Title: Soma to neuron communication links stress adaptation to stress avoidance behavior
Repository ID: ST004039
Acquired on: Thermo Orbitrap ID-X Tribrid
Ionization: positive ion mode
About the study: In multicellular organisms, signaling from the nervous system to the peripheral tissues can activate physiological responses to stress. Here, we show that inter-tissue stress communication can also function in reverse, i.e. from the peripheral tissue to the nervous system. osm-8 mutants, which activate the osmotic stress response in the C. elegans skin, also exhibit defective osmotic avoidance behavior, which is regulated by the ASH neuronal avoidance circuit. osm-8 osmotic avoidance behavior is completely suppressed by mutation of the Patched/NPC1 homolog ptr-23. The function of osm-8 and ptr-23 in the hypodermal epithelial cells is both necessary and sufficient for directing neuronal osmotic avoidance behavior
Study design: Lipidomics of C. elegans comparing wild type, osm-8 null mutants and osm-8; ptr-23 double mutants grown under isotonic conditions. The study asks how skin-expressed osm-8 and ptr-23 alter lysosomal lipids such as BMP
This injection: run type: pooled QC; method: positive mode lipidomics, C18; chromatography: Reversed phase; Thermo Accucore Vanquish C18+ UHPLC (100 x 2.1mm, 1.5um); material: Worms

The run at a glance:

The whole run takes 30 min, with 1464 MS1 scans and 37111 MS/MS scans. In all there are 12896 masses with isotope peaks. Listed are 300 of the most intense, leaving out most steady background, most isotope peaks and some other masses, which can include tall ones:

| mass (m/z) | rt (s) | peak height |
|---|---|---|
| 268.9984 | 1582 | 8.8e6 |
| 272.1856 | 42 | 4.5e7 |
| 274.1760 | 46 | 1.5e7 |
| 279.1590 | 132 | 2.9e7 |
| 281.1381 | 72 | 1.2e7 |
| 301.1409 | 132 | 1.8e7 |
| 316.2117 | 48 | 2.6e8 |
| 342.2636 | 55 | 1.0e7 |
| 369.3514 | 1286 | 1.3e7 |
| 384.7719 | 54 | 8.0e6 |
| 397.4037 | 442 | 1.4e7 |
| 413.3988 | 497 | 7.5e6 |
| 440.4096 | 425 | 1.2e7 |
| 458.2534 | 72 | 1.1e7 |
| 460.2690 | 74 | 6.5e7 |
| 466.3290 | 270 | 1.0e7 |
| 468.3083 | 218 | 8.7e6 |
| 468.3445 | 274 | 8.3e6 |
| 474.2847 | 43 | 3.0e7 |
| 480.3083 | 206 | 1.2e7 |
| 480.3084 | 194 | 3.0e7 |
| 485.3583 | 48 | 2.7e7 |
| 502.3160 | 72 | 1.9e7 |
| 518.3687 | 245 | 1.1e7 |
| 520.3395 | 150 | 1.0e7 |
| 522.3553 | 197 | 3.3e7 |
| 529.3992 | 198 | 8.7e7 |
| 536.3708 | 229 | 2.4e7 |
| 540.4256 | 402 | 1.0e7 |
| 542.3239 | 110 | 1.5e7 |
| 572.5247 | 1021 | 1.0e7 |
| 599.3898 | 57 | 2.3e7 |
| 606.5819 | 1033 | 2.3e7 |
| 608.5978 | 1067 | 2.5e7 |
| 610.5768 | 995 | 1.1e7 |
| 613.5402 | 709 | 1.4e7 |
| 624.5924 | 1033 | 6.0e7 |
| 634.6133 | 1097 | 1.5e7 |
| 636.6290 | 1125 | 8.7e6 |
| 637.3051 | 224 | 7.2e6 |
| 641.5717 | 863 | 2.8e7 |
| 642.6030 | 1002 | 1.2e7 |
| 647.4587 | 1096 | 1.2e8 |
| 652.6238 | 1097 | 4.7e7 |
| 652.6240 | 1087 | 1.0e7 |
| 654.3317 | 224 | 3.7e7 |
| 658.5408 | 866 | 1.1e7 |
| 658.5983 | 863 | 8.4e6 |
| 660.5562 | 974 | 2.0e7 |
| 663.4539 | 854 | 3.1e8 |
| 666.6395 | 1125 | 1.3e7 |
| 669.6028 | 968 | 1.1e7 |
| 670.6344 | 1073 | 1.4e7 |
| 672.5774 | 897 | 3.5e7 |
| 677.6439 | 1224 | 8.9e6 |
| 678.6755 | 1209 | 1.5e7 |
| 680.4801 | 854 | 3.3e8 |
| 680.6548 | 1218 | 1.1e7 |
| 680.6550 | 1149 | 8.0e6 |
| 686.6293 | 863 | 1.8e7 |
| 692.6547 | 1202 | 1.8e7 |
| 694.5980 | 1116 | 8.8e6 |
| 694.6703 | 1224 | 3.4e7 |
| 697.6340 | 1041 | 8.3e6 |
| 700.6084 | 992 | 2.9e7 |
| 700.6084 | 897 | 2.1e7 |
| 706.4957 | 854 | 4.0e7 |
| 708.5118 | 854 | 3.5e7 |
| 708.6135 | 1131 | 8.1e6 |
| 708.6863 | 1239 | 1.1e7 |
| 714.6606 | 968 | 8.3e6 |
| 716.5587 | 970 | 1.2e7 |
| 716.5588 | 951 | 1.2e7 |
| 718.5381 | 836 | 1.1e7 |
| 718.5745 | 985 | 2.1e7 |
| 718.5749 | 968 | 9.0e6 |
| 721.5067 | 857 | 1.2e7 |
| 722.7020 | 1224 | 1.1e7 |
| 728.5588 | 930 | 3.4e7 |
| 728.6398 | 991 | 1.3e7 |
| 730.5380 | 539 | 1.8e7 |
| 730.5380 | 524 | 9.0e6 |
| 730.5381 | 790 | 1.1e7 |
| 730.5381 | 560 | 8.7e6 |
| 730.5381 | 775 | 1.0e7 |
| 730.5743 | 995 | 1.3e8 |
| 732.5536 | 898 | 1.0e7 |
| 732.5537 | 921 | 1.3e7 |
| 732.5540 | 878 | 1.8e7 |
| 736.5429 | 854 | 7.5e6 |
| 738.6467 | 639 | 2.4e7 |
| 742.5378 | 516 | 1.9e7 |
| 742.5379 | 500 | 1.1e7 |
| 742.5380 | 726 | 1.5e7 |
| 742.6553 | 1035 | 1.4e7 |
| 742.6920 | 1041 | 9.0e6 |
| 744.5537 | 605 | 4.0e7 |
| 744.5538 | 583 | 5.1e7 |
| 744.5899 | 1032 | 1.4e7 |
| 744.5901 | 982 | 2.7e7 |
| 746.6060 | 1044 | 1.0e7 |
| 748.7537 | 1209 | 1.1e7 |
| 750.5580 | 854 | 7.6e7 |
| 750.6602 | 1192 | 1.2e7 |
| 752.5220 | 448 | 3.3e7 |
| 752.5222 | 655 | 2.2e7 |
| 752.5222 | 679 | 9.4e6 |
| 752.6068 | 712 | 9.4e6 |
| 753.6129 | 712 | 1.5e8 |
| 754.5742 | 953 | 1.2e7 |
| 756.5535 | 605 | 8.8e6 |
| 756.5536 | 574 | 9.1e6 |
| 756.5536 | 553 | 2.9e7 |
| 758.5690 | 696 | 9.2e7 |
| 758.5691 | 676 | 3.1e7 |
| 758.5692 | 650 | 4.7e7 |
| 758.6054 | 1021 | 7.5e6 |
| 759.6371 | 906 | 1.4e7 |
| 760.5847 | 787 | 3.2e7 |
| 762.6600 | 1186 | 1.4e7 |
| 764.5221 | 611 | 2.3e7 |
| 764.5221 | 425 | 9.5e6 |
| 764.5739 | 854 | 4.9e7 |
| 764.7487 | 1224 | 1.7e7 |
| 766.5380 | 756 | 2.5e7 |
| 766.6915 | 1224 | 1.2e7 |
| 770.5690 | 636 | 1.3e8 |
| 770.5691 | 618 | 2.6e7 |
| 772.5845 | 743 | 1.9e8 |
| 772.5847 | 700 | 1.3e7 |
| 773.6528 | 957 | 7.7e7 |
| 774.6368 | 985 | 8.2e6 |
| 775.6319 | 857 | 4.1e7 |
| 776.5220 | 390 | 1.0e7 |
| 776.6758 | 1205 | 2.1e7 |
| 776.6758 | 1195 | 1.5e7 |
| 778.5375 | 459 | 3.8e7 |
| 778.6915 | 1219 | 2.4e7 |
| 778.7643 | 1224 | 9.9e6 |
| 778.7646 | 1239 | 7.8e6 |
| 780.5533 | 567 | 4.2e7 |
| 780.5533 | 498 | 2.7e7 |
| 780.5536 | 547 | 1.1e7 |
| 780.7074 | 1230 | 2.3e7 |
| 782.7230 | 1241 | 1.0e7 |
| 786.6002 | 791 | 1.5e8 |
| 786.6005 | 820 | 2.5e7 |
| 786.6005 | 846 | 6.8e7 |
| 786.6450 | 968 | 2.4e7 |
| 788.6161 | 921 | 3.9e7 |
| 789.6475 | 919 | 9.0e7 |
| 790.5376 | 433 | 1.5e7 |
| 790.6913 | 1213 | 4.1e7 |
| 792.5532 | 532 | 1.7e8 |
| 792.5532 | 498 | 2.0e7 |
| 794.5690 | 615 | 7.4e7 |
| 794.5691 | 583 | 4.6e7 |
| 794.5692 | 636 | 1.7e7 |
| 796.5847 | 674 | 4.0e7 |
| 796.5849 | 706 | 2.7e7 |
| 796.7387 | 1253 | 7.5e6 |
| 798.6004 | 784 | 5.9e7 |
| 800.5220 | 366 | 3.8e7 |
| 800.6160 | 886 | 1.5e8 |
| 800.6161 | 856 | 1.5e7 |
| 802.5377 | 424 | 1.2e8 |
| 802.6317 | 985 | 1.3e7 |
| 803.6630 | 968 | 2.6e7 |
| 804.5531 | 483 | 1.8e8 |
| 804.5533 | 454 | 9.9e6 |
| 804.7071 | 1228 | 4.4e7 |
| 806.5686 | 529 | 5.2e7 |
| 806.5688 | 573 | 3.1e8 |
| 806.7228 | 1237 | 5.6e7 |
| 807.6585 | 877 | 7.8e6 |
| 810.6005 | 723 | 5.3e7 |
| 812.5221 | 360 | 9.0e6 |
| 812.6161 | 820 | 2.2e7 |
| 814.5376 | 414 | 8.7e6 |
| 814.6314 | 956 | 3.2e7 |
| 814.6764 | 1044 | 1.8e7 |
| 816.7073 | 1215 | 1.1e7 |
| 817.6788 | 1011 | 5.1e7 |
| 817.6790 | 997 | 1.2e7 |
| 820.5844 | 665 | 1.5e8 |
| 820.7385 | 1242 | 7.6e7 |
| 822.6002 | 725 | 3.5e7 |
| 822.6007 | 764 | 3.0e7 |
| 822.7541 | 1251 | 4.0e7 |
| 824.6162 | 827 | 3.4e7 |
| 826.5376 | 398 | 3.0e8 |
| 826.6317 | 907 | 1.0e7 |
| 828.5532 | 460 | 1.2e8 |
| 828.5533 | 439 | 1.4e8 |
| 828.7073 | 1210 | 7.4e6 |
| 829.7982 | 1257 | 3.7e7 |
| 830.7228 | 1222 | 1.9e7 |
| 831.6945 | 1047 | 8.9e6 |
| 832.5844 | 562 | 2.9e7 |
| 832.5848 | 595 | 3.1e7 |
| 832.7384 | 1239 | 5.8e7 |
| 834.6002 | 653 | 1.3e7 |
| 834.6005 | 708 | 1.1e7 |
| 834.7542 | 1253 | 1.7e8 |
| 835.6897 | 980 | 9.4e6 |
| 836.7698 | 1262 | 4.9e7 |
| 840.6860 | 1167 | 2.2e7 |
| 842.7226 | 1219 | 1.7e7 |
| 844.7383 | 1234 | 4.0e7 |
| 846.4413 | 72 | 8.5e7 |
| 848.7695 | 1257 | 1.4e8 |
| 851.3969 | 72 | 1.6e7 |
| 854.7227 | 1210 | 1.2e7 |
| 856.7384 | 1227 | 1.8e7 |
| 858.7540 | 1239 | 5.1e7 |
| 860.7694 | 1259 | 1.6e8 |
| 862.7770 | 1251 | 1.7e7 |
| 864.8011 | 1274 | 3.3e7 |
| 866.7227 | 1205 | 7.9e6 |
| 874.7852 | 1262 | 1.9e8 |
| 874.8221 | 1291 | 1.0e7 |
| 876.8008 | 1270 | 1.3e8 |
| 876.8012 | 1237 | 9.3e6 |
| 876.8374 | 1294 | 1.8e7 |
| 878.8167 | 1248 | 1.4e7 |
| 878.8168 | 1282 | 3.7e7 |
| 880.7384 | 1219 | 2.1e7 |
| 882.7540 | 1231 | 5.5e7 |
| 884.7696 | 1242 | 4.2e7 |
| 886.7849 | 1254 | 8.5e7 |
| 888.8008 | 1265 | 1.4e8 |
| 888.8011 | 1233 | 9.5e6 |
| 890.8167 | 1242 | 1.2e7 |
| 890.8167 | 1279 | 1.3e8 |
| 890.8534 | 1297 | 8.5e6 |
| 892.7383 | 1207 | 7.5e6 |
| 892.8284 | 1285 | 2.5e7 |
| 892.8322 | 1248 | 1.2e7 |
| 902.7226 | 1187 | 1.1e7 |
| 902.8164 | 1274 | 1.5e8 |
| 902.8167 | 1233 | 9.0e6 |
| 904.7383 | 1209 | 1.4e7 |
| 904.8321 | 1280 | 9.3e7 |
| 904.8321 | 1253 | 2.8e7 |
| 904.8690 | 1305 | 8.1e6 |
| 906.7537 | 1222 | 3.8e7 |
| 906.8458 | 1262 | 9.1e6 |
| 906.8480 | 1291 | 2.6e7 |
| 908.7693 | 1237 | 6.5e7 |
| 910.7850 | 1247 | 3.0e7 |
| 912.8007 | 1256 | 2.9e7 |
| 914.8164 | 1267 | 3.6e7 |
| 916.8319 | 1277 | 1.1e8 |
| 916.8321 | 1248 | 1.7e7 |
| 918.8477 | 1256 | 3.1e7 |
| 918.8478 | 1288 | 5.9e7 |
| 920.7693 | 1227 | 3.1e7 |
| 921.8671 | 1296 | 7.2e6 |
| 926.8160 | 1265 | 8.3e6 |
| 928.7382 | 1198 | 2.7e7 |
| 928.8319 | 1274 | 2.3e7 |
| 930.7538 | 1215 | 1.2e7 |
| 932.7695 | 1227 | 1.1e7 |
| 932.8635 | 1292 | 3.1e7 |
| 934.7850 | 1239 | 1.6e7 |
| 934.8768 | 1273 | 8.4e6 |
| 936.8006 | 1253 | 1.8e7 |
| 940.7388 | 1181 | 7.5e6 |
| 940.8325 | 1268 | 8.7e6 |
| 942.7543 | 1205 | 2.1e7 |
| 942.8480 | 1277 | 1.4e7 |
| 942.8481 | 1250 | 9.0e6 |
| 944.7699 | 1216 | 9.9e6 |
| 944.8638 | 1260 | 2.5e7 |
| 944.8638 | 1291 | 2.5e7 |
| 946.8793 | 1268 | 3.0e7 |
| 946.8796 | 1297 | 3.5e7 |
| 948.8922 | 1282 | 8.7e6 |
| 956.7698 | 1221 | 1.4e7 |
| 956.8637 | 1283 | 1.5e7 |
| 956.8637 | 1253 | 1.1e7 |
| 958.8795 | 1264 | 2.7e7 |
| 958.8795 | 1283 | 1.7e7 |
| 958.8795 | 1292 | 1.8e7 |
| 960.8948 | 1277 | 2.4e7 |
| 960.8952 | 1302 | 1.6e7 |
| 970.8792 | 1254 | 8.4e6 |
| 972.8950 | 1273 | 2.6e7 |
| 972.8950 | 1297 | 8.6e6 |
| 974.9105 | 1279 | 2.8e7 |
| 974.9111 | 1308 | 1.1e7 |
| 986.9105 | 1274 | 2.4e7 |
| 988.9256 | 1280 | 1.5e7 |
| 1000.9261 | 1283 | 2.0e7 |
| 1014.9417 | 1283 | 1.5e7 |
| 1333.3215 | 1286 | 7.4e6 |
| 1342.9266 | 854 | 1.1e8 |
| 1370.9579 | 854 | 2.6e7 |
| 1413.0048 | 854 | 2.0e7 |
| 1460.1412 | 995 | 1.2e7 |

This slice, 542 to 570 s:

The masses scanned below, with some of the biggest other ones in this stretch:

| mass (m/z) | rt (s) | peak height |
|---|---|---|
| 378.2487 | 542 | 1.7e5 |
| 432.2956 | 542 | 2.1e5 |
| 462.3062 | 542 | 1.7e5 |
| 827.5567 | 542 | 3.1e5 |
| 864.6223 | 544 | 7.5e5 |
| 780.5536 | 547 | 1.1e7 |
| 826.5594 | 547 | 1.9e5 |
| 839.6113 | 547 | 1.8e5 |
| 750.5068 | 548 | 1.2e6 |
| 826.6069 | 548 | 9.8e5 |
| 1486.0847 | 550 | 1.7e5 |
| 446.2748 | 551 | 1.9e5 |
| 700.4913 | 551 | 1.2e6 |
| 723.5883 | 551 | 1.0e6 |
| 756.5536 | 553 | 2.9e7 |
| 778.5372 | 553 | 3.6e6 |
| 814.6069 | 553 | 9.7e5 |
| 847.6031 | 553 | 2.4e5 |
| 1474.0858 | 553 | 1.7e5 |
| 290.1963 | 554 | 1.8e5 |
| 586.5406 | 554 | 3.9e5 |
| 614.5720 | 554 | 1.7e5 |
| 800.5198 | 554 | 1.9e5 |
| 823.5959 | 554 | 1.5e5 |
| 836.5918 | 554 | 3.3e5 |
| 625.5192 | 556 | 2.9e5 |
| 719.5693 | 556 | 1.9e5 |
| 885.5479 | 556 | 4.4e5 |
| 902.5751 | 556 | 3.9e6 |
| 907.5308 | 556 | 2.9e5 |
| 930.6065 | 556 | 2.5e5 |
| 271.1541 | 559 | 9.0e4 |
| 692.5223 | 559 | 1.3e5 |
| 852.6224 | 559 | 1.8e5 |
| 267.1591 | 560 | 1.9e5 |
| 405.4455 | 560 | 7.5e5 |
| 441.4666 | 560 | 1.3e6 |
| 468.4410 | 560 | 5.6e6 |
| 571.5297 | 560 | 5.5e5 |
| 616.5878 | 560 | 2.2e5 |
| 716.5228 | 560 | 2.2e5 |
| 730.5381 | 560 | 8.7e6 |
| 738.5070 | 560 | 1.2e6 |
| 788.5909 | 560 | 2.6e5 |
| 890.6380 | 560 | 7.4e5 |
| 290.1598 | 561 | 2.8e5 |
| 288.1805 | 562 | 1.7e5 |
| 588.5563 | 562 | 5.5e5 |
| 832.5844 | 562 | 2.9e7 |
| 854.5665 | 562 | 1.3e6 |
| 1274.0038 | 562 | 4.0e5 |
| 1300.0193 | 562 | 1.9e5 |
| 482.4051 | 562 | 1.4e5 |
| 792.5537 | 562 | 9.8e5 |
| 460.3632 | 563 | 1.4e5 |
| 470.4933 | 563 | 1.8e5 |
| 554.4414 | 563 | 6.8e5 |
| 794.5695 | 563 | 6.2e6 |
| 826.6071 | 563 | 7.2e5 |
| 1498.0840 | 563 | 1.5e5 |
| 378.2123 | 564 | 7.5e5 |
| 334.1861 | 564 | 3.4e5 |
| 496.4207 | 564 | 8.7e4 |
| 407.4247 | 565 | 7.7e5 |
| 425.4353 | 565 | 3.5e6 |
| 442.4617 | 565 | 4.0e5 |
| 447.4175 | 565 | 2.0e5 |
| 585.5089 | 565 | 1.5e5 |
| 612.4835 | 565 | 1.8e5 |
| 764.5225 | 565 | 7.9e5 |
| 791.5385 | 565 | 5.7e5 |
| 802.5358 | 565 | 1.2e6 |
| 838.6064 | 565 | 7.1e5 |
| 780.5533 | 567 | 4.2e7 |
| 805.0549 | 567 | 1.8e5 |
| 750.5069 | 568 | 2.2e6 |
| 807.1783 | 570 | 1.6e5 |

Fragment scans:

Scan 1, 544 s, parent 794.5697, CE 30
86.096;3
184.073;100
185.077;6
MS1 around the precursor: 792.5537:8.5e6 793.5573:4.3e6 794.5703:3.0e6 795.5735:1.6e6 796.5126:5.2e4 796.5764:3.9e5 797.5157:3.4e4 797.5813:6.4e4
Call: Ion formula C45H81NO8P+; adduct and structure open. (p = 1.00). Likely class: Glycerophospholipids.
Peaks: m/z 184.073 C5H15NO4P+

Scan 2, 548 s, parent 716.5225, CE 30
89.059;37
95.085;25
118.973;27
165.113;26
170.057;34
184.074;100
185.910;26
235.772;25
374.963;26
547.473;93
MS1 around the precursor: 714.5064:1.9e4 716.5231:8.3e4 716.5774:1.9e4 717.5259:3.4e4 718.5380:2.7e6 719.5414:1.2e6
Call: Ion formula C39H75NO8P+; adduct and structure open. (p = 0.96).
Peaks: m/z 547.473 C35H63O4+; m/z 184.074 C5H15NO4P+; m/z 170.057 C4H13NO4P+; m/z 95.085 C7H11+

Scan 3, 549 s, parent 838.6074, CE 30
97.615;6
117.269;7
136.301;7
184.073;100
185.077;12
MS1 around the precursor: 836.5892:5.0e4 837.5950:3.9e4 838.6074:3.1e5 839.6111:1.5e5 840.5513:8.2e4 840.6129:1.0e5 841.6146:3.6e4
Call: Tentative composition C46H85N3O8P+. Another ion of the same compound would help confirm this. (p = 0.57).
Peaks: m/z 184.073 C5H15NO4P+

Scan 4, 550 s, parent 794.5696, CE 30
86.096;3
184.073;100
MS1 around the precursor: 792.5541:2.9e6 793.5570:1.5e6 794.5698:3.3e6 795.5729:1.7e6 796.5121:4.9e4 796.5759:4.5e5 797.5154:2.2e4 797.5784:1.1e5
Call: C45H81NO8P+; most likely C45H80NO8P as [M+H]+. No structure assigned. (p = 1.00).
Peaks: m/z 184.073 C5H15NO4P+

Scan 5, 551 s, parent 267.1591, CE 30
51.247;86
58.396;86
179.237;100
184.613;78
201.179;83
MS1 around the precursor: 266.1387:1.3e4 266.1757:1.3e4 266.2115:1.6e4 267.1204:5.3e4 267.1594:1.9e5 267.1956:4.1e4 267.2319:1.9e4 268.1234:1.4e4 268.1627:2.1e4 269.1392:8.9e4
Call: Ion formula C15H23O4+; adduct and structure open. A better scan would help confirm this. Much of the strong signal is not assigned to this ion.

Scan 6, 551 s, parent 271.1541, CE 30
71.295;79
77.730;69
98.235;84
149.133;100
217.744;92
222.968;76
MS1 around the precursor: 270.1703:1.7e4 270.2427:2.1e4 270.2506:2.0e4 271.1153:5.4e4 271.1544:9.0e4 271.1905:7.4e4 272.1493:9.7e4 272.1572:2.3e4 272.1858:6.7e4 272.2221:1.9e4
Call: Tentative composition C14H23O5+. Another ion of the same compound would help confirm this. Much of the strong signal is not assigned to this ion. The spectrum may be mixed.

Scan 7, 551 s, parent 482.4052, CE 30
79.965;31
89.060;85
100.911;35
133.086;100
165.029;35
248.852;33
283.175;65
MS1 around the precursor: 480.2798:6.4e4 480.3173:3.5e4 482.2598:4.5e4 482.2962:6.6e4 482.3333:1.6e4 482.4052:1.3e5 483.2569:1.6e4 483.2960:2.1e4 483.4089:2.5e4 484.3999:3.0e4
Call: C25H56NO7+; most likely C25H52O7 as [M+NH4]+. No structure assigned. (p = 0.94). Likely class: Organooxygen compounds.
Peaks: m/z 283.175 C12H27O7+

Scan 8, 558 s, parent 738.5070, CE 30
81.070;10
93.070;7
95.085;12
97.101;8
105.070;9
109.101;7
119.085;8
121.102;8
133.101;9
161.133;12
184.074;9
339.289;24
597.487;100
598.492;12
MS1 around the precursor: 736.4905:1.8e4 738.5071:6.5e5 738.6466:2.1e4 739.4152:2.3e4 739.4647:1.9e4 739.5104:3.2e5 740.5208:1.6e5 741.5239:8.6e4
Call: Ion formula C41H73NO8P+; adduct and structure open. (p = 1.00).
Peaks: m/z 597.487 C39H65O4+; m/z 339.289 C21H39O3+; m/z 184.074 C5H15NO4P+; m/z 161.133 C12H17+; m/z 133.101 C10H13+; m/z 121.102 C9H13+; m/z 119.085 C9H11+; m/z 109.101 C8H13+; m/z 105.070 C8H9+; m/z 97.101 C7H13+; m/z 95.085 C7H11+; m/z 93.070 C7H9+; m/z 81.070 C6H9+

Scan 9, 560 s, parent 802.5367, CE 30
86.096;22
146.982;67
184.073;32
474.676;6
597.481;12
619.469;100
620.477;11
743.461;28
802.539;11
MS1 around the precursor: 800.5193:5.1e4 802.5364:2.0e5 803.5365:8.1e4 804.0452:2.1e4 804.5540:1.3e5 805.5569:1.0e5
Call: C44H78NNaO8P+; most likely C44H78NO8P as [M+Na]+. No structure assigned. (p = 0.96). Likely class: Glycerophospholipids.
Peaks: m/z 802.539 C44H78NNaO8P+ precursor; m/z 743.461 C41H69NaO8P+ loss of C3H9N; m/z 620.477 C35H68NNaO4P+; m/z 146.982 C2H5NaO4P+; m/z 86.096 C5H12N+

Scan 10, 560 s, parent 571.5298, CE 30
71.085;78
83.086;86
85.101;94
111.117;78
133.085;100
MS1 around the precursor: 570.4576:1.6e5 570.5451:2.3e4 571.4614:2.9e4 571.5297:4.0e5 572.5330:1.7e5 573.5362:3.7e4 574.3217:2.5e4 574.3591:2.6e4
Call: Formula C35H70O5 ([M+H]+), rings plus double bonds: 1. No structure assigned.
Peaks: m/z 111.117 C8H15+; m/z 85.101 C6H13+; m/z 83.086 C6H11+; m/z 71.085 C5H11+

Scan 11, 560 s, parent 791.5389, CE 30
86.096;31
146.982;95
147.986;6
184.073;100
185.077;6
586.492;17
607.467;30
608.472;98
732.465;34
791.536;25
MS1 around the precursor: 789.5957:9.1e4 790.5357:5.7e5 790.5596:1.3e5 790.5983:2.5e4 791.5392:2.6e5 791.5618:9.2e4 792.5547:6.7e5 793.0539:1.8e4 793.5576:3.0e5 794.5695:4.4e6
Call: Tentative composition C43H78NNaO8P+. The selected precursor is its M+1 isotope peak. (p = 0.70)

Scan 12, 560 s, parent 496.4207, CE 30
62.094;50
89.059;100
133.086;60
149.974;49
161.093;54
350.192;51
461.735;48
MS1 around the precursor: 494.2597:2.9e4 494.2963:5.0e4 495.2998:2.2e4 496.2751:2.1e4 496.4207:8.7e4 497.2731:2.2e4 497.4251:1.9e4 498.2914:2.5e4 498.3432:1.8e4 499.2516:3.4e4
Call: Tentative composition C26H58NO7+. Much of the strong signal is not assigned to this ion.

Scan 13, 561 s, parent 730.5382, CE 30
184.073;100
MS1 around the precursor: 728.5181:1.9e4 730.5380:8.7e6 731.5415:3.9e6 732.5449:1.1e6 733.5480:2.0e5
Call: Ion formula C40H77NO8P+; adduct and structure open. (p = 1.00). Likely class: Glycerophospholipids.
Peaks: m/z 184.073 C5H15NO4P+

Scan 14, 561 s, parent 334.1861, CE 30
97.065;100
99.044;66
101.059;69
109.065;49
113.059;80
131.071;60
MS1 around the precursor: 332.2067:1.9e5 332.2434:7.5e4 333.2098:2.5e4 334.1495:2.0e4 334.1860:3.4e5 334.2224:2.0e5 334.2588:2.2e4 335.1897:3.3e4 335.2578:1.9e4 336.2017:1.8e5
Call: Ion formula C15H28NO7+; adduct and structure open. (p = 0.97).
Peaks: m/z 131.071 C6H11O3+; m/z 113.059 C6H9O2+; m/z 109.065 C7H9O+; m/z 101.059 C5H9O2+; m/z 99.044 C5H7O2+; m/z 97.065 C6H9O+

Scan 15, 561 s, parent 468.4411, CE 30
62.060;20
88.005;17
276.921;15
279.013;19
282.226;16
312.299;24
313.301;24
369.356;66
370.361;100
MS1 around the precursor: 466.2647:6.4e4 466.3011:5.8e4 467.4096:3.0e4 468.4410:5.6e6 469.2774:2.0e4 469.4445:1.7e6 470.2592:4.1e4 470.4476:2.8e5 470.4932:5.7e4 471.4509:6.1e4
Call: Ion formula C29H58NO3+; adduct and structure open. A better scan would help confirm this. Much of the strong signal is not assigned to this ion.

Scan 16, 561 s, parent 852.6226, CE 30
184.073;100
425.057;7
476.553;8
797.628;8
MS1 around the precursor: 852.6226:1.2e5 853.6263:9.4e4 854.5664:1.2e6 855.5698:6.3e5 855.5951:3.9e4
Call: Tentative composition C47H87N3O8P+. Another ion of the same compound would help confirm this. (p = 0.76).
Peaks: m/z 184.073 C5H15NO4P+

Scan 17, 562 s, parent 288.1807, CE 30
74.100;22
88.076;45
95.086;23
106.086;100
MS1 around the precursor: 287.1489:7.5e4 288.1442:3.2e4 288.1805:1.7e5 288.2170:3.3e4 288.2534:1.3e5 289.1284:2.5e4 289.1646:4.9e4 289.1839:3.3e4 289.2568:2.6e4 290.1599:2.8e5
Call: Ion formula C14H26NO5+; adduct and structure open. (p = 0.90).
Possible structures for C14H25NO5 [M+H]+ (probability): O=C(CC1(C(=O)O)CCCCCC1)N(CCO)CCO, p=0.08; COCC(O)CNC(=O)CC1(CC(=O)O)CCCCC1, p=0.04; CC(CO)(CO)NC(=O)CC1(CC(=O)O)CCCCC1, p=0.03; not listed, p=0.85
Peaks: m/z 106.086 C4H12NO2+; m/z 95.086 C7H11+; m/z 88.076 C4H10NO+

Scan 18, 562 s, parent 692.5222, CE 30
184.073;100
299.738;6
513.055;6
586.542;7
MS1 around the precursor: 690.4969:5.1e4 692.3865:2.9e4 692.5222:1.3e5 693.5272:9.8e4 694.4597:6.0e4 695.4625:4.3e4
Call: Likely the lipid PC 29:0 (C37H74NO8P, [M+H]+). (p = 0.84).
Peaks: m/z 184.073 C5H15NO4P+

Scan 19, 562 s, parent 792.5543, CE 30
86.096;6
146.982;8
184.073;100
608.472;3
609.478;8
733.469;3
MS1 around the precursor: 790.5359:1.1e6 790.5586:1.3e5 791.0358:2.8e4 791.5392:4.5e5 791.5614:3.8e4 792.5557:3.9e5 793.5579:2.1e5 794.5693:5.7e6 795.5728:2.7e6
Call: Tentative composition C45H79NO8P+.
Peaks: m/z 184.073 C5H15NO4P+; m/z 86.096 C5H12N+

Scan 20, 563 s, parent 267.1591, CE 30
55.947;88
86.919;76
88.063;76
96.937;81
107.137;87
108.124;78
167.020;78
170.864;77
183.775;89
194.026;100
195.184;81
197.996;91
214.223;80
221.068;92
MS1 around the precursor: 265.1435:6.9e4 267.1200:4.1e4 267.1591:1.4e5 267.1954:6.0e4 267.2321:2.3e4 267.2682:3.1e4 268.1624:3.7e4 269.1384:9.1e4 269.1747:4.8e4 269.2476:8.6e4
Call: Ion formula C15H23O4+; adduct and structure open. A better scan would help confirm this. Much of the strong signal is not assigned to this ion. The spectrum may be mixed.

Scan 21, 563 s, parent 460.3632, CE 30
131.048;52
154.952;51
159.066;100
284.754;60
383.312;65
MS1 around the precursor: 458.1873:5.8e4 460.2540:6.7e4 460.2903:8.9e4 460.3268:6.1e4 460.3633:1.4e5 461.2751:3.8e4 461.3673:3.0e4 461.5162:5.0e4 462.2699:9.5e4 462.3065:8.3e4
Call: Tentative composition C25H50NO6+. The spectrum may be mixed.

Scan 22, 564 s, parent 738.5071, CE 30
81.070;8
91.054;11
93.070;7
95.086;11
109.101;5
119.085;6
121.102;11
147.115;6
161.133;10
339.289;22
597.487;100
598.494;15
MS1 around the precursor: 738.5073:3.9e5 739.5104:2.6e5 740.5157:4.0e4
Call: Fragments are those of a phosphatidylethanolamine. Mass fits PE 36:5, C41H72NO8P, as [M+H]+.
Peaks: m/z 598.494 C35H69NO4P+; m/z 597.487 C39H65O4+; m/z 339.289 C21H39O3+; m/z 161.133 C12H17+; m/z 121.102 C9H13+; m/z 119.085 C9H11+; m/z 109.101 C8H13+; m/z 95.086 C7H11+; m/z 93.070 C7H9+; m/z 91.054 C7H7+; m/z 81.070 C6H9+

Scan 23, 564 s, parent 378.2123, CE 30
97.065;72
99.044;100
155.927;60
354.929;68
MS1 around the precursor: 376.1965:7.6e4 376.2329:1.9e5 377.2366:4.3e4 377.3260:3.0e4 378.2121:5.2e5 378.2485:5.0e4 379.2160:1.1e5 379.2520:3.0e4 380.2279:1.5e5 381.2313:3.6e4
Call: C17H32NO8+; most likely C17H28O8 as [M+NH4]+. No structure assigned. A better scan would help confirm this. (p = 0.86).
Possible structures for C17H28O8 [M+NH4]+ (probability): C(OCC(COCC1CO1)(COCC1CO1)COCC1CO1)C1CO1, p=0.34; CCC(=O)OCC(COC(=O)CC)(COC(=O)CC)COC(=O)CC, p=0.05; not listed, p=0.61
Peaks: m/z 99.044 C5H7O2+; m/z 97.065 C6H9O+

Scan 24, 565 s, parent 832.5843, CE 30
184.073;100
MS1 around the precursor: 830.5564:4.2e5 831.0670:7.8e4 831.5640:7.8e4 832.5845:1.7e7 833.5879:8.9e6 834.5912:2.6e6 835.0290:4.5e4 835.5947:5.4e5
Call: C48H83NO8P+; most likely C48H82NO8P as [M+H]+. No structure assigned. (p = 0.99). Likely class: Glycerophospholipids.
Peaks: m/z 184.073 C5H15NO4P+

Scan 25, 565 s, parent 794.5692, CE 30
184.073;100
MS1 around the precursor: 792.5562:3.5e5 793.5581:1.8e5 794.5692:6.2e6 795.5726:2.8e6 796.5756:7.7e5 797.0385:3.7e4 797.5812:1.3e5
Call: C45H81NO8P+; most likely C45H80NO8P as [M+H]+. No structure assigned. (p = 1.00). Likely class: Glycerophospholipids.
Peaks: m/z 184.073 C5H15NO4P+

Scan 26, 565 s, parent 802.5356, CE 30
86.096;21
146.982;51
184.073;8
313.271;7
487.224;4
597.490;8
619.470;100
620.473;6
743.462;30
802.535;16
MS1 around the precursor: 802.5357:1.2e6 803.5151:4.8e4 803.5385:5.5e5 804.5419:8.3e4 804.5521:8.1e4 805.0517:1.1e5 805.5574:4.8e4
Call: C44H78NNaO8P+; most likely C44H78NO8P as [M+Na]+. No structure assigned. (p = 0.97). Likely class: Glycerophospholipids.
Peaks: m/z 802.535 C44H78NNaO8P+ precursor; m/z 743.462 C41H69NaO8P+ loss of C3H9N; m/z 146.982 C2H5NaO4P+; m/z 86.096 C5H12N+

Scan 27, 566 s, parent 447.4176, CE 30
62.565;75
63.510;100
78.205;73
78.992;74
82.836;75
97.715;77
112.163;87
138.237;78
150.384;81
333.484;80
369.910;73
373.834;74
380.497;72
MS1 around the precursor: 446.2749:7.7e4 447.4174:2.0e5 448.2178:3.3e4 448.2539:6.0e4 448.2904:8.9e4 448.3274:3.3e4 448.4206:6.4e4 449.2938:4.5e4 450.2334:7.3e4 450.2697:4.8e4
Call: Tentative composition C28H56NaO2+. Another ion of the same compound would help confirm this. Much of the strong signal is not assigned to this ion.

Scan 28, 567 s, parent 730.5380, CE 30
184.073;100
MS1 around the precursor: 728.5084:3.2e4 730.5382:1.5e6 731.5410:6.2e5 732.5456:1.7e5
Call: Ion formula C40H77NO8P+; adduct and structure open. (p = 1.00). Likely class: Glycerophospholipids.
Peaks: m/z 184.073 C5H15NO4P+

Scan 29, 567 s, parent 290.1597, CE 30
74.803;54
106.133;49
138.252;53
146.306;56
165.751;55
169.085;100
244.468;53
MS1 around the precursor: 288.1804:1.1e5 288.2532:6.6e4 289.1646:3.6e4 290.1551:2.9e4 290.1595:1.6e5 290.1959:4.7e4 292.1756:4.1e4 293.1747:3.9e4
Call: Ion formula C13H24NO6+; adduct and structure open. A better scan would help confirm this. Much of the strong signal is not assigned to this ion.

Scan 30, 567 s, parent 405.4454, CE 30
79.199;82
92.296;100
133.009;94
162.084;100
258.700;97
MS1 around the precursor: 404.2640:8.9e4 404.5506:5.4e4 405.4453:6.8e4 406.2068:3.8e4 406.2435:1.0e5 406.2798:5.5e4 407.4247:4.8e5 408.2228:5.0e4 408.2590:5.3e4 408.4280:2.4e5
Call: Tentative composition C29H57+. A better scan would help confirm this. Much of the strong signal is not assigned to this ion. The spectrum may be mixed.

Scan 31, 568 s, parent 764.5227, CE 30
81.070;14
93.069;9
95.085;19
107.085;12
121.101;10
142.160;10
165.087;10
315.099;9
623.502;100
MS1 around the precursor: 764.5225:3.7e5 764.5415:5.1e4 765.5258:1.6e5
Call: Fragments are those of a phosphatidylethanolamine. Mass fits PE 38:6, C43H74NO8P, as [M+H]+.
Peaks: m/z 623.502 C41H67O4+; m/z 315.099 C14H20O6P+; m/z 142.160 C9H20N+; m/z 121.101 C9H13+; m/z 107.085 C8H11+; m/z 95.085 C7H11+; m/z 93.069 C7H9+; m/z 81.070 C6H9+

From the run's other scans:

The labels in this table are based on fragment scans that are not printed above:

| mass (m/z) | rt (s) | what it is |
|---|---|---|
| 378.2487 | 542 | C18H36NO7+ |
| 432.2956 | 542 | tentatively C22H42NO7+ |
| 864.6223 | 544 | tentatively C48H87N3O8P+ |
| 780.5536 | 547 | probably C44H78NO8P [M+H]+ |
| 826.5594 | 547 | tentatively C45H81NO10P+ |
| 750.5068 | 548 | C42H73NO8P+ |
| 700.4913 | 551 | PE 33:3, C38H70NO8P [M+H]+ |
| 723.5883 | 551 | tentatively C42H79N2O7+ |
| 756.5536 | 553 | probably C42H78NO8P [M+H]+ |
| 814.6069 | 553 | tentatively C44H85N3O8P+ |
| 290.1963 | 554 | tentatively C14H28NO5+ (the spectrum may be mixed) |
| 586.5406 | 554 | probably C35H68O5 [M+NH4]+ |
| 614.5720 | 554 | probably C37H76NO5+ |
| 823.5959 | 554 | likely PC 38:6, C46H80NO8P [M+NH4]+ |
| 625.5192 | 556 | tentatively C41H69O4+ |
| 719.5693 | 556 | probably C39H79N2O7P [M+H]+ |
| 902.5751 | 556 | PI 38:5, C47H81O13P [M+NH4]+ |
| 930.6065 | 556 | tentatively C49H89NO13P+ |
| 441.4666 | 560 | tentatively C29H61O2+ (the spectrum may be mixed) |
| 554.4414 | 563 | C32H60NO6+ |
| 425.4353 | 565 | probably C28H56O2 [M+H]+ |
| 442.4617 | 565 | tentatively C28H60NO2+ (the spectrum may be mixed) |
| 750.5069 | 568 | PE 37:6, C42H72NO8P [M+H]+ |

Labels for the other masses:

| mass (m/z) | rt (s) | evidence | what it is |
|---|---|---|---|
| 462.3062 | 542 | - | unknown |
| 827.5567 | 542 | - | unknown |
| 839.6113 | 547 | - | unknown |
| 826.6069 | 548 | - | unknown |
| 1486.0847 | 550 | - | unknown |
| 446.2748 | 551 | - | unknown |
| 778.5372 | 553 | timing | probably [M+Na]+ of the molecule that gives 756.5536 (C42H78NO8P) |
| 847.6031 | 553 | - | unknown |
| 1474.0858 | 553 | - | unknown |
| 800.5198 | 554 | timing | probably [M+2Na-H]+ of the molecule that gives 756.5536 (C42H78NO8P) |
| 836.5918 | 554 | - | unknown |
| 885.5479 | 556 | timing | probably [M+H]+ of the molecule that gives 902.5751 (PI 38:5) |
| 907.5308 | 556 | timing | probably [M+Na]+ of the molecule that gives 902.5751 (PI 38:5) |
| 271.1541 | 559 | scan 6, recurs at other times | tentatively C14H23O5+ (the spectrum may be mixed) (perhaps background, or a peak's tail) |
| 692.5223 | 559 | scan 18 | likely PC 29:0, C37H74NO8P [M+H]+ |
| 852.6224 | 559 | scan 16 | tentatively C47H87N3O8P+ |
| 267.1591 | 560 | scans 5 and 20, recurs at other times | probably C15H23O4+ (the spectrum may be mixed) (perhaps background, or a peak's tail) |
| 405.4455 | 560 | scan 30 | tentatively C29H57+ (the spectrum may be mixed) |
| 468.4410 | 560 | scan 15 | probably C29H58NO3+ (the spectrum may be mixed) |
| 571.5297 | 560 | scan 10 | probably C35H70O5 [M+H]+ |
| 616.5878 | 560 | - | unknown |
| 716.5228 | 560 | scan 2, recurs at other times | C39H75NO8P+ (perhaps background, or a peak's tail) |
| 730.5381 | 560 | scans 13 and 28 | C40H77NO8P+ |
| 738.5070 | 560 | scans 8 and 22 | PE 36:5, C41H72NO8P [M+H]+ |
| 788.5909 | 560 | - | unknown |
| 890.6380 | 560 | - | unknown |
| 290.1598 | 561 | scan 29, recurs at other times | probably C13H24NO6+ (the spectrum may be mixed) (perhaps background, or a peak's tail) |
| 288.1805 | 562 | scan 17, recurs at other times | C14H26NO5+ (perhaps background, or a peak's tail) |
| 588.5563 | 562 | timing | probably [M+NH4]+ of the molecule that gives 571.5297 (C35H70O5) |
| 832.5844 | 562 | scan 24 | probably C48H82NO8P [M+H]+ |
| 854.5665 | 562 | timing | probably [M+Na]+ of the molecule that gives 832.5844 (C48H82NO8P) |
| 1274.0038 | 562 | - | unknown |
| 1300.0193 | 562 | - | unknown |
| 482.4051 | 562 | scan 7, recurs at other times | probably C25H52O7 [M+NH4]+ (perhaps background, or a peak's tail) |
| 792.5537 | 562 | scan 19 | tentatively C45H79NO8P+ |
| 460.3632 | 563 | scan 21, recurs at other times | tentatively C25H50NO6+ (the spectrum may be mixed) (perhaps background, or a peak's tail) |
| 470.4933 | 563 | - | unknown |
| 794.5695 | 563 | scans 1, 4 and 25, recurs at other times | probably C45H80NO8P [M+H]+ (perhaps background, or a peak's tail) |
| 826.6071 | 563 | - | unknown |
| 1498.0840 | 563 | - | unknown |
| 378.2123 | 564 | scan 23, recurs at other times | probably C17H28O8 [M+NH4]+ (perhaps background, or a peak's tail) |
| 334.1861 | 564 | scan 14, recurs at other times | C15H28NO7+ (perhaps background, or a peak's tail) |
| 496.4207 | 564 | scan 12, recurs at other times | tentatively C26H58NO7+ (the spectrum may be mixed) (perhaps background, or a peak's tail) |
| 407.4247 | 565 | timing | probably [M+H-H2O]+ of the molecule that gives 425.4353 (C28H56O2) |
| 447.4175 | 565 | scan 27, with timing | probably [M+Na]+ of the molecule that gives 425.4353 (C28H56O2) |
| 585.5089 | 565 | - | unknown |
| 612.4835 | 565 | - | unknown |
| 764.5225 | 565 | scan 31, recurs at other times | PE 38:6, C43H74NO8P [M+H]+ (perhaps background, or a peak's tail) |
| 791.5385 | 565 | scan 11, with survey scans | probably an isotope peak of 790.5355 |
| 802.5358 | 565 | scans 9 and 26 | probably C44H78NO8P [M+Na]+ |
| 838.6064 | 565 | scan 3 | tentatively C46H85N3O8P+ |
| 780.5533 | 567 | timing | probably [M+H]+ of the molecule that gives 802.5358 (C44H78NO8P) |
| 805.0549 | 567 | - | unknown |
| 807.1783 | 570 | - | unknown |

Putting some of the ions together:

- At 553 s, 3 masses probably come from one molecule, C42H78NO8P: 756.5536 [M+H]+, 778.5372 [M+Na]+ and 800.5198 [M+2Na-H]+.
- At 556 s, 3 masses probably come from one molecule, PI 38:5 (C47H81O13P): 902.5751 [M+NH4]+, 885.5479 [M+H]+ and 907.5308 [M+Na]+.
- At 560 s, 2 masses probably come from one molecule, C35H70O5: 571.5297 [M+H]+ and 588.5563 [M+NH4]+.
- At 562 s, 2 masses probably come from one molecule, C48H82NO8P: 832.5844 [M+H]+ and 854.5665 [M+Na]+.
- At 565 s, 2 masses probably come from one molecule, C44H78NO8P: 802.5358 [M+Na]+ and 780.5533 [M+H]+.
- At 565 s, 3 masses probably come from one molecule, C28H56O2: 425.4353 [M+H]+, 447.4175 [M+Na]+ and 407.4247 [M+H-H2O]+.